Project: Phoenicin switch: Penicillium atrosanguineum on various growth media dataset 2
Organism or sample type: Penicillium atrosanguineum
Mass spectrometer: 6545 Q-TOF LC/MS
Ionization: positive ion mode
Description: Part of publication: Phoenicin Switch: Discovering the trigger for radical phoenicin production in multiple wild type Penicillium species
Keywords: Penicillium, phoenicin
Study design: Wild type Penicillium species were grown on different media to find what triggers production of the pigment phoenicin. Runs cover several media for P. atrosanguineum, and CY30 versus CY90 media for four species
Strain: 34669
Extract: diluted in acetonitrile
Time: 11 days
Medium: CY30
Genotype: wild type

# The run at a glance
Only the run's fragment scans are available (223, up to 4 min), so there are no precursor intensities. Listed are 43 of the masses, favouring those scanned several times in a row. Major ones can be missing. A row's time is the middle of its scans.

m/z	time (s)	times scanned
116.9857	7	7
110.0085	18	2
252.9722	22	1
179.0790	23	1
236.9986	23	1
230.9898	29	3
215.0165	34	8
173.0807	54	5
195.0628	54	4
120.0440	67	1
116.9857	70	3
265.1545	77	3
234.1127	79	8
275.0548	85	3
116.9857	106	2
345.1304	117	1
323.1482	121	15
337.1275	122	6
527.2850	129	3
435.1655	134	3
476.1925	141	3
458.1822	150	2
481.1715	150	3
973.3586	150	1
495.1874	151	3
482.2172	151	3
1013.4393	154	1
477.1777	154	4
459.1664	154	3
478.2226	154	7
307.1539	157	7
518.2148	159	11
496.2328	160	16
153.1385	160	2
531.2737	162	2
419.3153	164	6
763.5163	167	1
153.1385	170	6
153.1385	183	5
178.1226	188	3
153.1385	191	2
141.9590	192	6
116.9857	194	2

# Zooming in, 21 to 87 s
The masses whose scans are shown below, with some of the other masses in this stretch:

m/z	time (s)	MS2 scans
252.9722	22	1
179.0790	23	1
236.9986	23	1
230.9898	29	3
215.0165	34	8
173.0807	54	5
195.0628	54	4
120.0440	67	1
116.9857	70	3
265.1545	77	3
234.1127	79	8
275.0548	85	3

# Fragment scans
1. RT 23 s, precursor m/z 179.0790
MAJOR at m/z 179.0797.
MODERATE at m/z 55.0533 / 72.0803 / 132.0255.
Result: C7H12N2NaO2+; most likely C7H12N2O2 as [M+Na]+. No structure assigned. This ion alone may not settle the call. Confidence 0.75.
Assigned peaks: 55.0533: C4H7+ (loss of C3H5N2NaO2); 72.0803: C4H10N+ (loss of C3H2NNaO2); 179.0797: precursor

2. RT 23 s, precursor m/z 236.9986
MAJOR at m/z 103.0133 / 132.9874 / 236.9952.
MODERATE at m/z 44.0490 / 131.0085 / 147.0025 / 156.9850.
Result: Likely inorganic or metal-containing ion. This scan alone may not settle the call. Confidence 0.78.

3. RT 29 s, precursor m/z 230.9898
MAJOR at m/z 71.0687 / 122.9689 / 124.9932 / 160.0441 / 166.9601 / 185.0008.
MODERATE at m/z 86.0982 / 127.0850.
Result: Candidate ion formulas, none certain: C7H7N2O3S2+ 0.21. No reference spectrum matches.

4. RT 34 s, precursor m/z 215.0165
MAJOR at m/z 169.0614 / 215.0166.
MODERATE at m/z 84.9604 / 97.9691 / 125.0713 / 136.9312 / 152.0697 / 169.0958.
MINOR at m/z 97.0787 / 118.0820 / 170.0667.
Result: Tentative composition C6H8NaO7+. This scan alone may not settle the call. Much of the strong signal is not assigned to this ion.

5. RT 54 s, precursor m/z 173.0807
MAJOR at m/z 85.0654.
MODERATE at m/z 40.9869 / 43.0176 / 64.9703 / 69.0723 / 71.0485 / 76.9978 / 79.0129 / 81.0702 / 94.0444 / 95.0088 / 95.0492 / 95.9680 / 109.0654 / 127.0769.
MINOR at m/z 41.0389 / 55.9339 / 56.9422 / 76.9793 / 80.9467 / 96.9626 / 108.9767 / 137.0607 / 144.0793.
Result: C8H13O4+; most likely C8H12O4 as [M+H]+. No structure assigned. Confidence 0.93.
Assigned peaks: 43.0176: C2H3O+ (loss of C6H10O3); 71.0485: C4H7O+ (loss of C4H6O3); 81.0702: C6H9+ (loss of C2H4O4); 85.0654: C5H9O+ (loss of C3H4O3); 95.0492: C6H7O+ (loss of C2H6O3); 109.0654: C7H9O+ (loss of CH2O2 + H2O); 127.0769: C7H11O2+ (loss of CH2O2)

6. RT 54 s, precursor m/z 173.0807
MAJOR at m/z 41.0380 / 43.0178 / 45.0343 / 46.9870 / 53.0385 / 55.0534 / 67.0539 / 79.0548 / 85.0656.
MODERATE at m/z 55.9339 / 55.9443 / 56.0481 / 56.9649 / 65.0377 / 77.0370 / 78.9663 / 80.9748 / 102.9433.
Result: C8H13O4+; most likely C8H12O4 as [M+H]+. No structure assigned. Confidence 0.95.
Assigned peaks: 41.0380: C3H5+ (loss of C5H8O4); 43.0178: C2H3O+ (loss of C6H10O3); 45.0343: C2H5O+ (loss of C6H8O3); 53.0385: C4H5+ (loss of C4H8O4); 55.0534: C4H7+ (loss of C4H6O4); 65.0377: C5H5+ (loss of C3H8O4); 67.0539: C5H7+ (loss of C3H6O4); 77.0370: C6H5+; 79.0548: C6H7+ (loss of C2H6O4); 85.0656: C5H9O+ (loss of C3H4O3)

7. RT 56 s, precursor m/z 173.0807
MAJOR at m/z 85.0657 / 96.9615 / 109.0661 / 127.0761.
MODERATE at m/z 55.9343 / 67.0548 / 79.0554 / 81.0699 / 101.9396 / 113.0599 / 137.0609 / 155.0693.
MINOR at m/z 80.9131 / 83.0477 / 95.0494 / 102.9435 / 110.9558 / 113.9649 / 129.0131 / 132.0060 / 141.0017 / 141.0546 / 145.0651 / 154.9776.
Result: C8H13O4+; most likely C8H12O4 as [M+H]+. No structure assigned. Confidence 0.95.
Assigned peaks: 67.0548: C5H7+ (loss of C3H6O4); 79.0554: C6H7+ (loss of C2H6O4); 81.0699: C6H9+ (loss of C2H4O4); 85.0657: C5H9O+ (loss of C3H4O3); 95.0494: C6H7O+ (loss of C2H6O3); 109.0661: C7H9O+ (loss of CH2O2 + H2O); 113.0599: C6H9O2+ (loss of C2H4O2); 127.0761: C7H11O2+ (loss of CH2O2); 137.0609: C8H9O2+ (loss of 2 H2O); 141.0546: C7H9O3+ (loss of CH4O); 155.0693: C8H11O3+ (loss of H2O)

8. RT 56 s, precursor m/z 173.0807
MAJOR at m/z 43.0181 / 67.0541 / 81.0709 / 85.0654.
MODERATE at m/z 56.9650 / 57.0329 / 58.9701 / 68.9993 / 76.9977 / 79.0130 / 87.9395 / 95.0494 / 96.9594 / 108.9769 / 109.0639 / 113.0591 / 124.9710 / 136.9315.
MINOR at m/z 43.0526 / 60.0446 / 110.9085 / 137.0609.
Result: C8H13O4+; most likely C8H12O4 as [M+H]+. No structure assigned. Confidence 0.92.
Assigned peaks: 43.0181: C2H3O+ (loss of C6H10O3); 57.0329: C3H5O+ (loss of C5H8O3); 67.0541: C5H7+ (loss of C3H6O4); 81.0709: C6H9+ (loss of C2H4O4); 85.0654: C5H9O+ (loss of C3H4O3); 95.0494: C6H7O+ (loss of C2H6O3); 109.0639: C7H9O+ (loss of CH2O2 + H2O); 113.0591: C6H9O2+ (loss of C2H4O2); 137.0609: C8H9O2+ (loss of 2 H2O)

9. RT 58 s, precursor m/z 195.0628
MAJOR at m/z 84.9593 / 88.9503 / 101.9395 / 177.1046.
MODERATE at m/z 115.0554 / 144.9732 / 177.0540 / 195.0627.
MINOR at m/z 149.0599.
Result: Comes out with scan 5, and together they fit one molecule, C8H12O4, as [M+H]+ there and [M+Na]+ here. That would make the ion C8H12NaO4+.

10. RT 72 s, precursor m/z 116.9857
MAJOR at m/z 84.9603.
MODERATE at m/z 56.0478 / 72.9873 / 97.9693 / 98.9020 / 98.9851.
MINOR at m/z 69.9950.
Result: Likely inorganic or metal-containing ion. This scan alone may not settle the call. Confidence 0.77.

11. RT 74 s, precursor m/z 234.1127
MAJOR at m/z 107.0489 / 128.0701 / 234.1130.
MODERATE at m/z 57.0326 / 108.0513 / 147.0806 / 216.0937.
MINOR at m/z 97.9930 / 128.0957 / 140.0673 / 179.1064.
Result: Composition C13H16NO3+; not identified further. Confidence 0.99.
Assigned peaks: 57.0326: C3H5O+ (loss of C10H11NO2); 107.0489: C7H7O+ (loss of C6H9NO2); 128.0701: C6H10NO2+ (loss of C7H6O); 147.0806: C10H11O+ (loss of C3H5NO2); 234.1130: precursor

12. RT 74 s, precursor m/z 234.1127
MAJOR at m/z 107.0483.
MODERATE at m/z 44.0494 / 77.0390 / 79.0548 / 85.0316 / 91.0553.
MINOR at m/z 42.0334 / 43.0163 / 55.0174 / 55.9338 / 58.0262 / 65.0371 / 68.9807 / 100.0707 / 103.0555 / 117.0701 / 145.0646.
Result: C13H16NO3+; most likely C13H15NO3 as [M+H]+. No structure assigned. Confidence 0.95.
Assigned peaks: 42.0334: C2H4N+ (loss of C11H12O3); 44.0494: C2H6N+ (loss of C11H10O3); 55.0174: C3H3O+ (loss of C10H13NO2); 77.0390: C6H5+ (loss of C7H11NO3); 79.0548: C6H7+ (loss of C7H9NO3); 91.0553: C7H7+ (loss of C6H9NO3); 107.0483: C7H7O+ (loss of C6H9NO2)

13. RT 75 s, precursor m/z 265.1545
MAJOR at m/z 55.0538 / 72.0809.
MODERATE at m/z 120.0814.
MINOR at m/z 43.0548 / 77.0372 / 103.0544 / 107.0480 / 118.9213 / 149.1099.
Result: [M+H]+ of C14H20N2O3; probably Valylphenylalanine, CC(C)C(N)C(=O)NC(Cc1ccccc1)C(=O)O or a near isomer. Confidence 0.71. Class: Carboxylic acids and derivatives. This scan alone may not settle the call.
Assigned peaks: 55.0538: C4H7+; 72.0809: C4H10N+ (loss of C10H11NO3); 77.0372: C6H5+ (loss of C8H16N2O3); 120.0814: C8H10N+ (loss of C6H11NO3)

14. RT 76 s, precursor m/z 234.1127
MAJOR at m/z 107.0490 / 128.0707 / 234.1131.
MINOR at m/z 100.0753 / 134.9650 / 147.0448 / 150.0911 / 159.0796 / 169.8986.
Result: Composition C13H16NO3+; not identified further. Confidence 0.99.
Assigned peaks: 100.0753: C5H10NO+ (loss of C8H6O2); 107.0490: C7H7O+ (loss of C6H9NO2); 128.0707: C6H10NO2+ (loss of C7H6O); 234.1131: precursor

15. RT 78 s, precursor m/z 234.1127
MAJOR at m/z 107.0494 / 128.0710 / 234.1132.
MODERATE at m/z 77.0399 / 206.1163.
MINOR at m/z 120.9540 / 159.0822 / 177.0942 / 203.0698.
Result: Composition C13H16NO3+; not identified further. Confidence 0.99.
Assigned peaks: 77.0399: C6H5+ (loss of C7H11NO3); 107.0494: C7H7O+ (loss of C6H9NO2); 128.0710: C6H10NO2+ (loss of C7H6O); 206.1163: C12H16NO2+ (loss of CO); 234.1132: precursor

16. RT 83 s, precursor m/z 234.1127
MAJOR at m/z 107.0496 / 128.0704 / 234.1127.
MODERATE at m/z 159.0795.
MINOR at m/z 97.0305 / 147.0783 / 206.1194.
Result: Composition C13H16NO3+; not identified further. Confidence 0.99.
Assigned peaks: 107.0496: C7H7O+ (loss of C6H9NO2); 128.0704: C6H10NO2+ (loss of C7H6O); 159.0795: C11H11O+ (loss of C2H5NO2); 206.1194: C12H16NO2+ (loss of CO); 234.1127: precursor

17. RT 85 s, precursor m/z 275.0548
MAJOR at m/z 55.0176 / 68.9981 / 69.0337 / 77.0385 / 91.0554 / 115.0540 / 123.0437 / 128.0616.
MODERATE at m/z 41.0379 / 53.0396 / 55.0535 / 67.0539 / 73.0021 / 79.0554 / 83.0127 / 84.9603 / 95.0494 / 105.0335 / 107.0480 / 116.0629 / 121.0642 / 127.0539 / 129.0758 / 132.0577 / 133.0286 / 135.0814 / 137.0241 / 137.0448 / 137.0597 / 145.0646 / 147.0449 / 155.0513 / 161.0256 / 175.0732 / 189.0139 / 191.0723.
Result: Tentative composition C14H11O6+. Confidence 0.74.
Assigned peaks: 41.0379: C3H5+; 53.0396: C4H5+; 55.0176: C3H3O+; 68.9981: C3HO2+; 69.0337: C4H5O+; 77.0385: C6H5+ (loss of C8H6O6); 79.0554: C6H7+ (loss of C8H4O6); 83.0127: C4H3O2+ (loss of C10H8O4); 91.0554: C7H7+ (loss of C7H4O6); 95.0494: C6H7O+ (loss of C8H4O5); 105.0335: C7H5O+ (loss of C7H6O5); 107.0480: C7H7O+ (loss of C7H4O5); 115.0540: C9H7+ (loss of C5H4O6); 123.0437: C7H7O2+ (loss of C7H4O4); 127.0539: C10H7+ (loss of C4H4O6); 133.0286: C8H5O2+ (loss of C6H6O4); 137.0241: C7H5O3+ (loss of C7H6O3); 145.0646: C10H9O+ (loss of C4H2O5); 147.0449: C9H7O2+ (loss of C5H4O4); 175.0732: C11H11O2+ (loss of C3O4)

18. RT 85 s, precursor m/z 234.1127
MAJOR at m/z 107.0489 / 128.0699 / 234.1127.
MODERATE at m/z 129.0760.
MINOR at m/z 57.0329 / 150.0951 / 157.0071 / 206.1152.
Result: Composition C13H16NO3+; not identified further. Confidence 0.99.
Assigned peaks: 107.0489: C7H7O+ (loss of C6H9NO2); 128.0699: C6H10NO2+ (loss of C7H6O); 234.1127: precursor

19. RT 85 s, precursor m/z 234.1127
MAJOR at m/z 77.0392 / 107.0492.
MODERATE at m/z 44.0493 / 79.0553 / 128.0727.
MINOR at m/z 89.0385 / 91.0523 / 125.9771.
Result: C13H16NO3+; most likely C13H15NO3 as [M+H]+. No structure assigned. Confidence 0.97.
Assigned peaks: 44.0493: C2H6N+ (loss of C11H10O3); 77.0392: C6H5+ (loss of C7H11NO3); 79.0553: C6H7+ (loss of C7H9NO3); 91.0523: C7H7+ (loss of C6H9NO3); 107.0492: C7H7O+ (loss of C6H9NO2)

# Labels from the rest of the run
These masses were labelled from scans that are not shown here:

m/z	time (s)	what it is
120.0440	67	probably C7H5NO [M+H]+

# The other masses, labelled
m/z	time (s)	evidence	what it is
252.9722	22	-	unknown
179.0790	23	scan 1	probably C7H12N2O2 [M+Na]+
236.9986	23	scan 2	probably an inorganic or metal-containing ion
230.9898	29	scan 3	unknown
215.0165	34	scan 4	tentatively C6H8NaO7+ (the spectrum may be mixed)
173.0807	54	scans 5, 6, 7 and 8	probably C8H12O4 [M+H]+
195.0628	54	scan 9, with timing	probably [M+Na]+ of the molecule that gives 173.0807 (C8H12O4)
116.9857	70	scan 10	probably an inorganic or metal-containing ion
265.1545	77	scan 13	likely Valylphenylalanine or an isomer, C14H20N2O3 [M+H]+
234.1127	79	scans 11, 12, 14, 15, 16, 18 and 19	probably C13H15NO3 [M+H]+
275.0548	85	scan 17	tentatively C14H11O6+

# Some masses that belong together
- At 54 s, 2 masses probably come from one molecule, C8H12O4: 173.0807 [M+H]+ and 195.0628 [M+Na]+.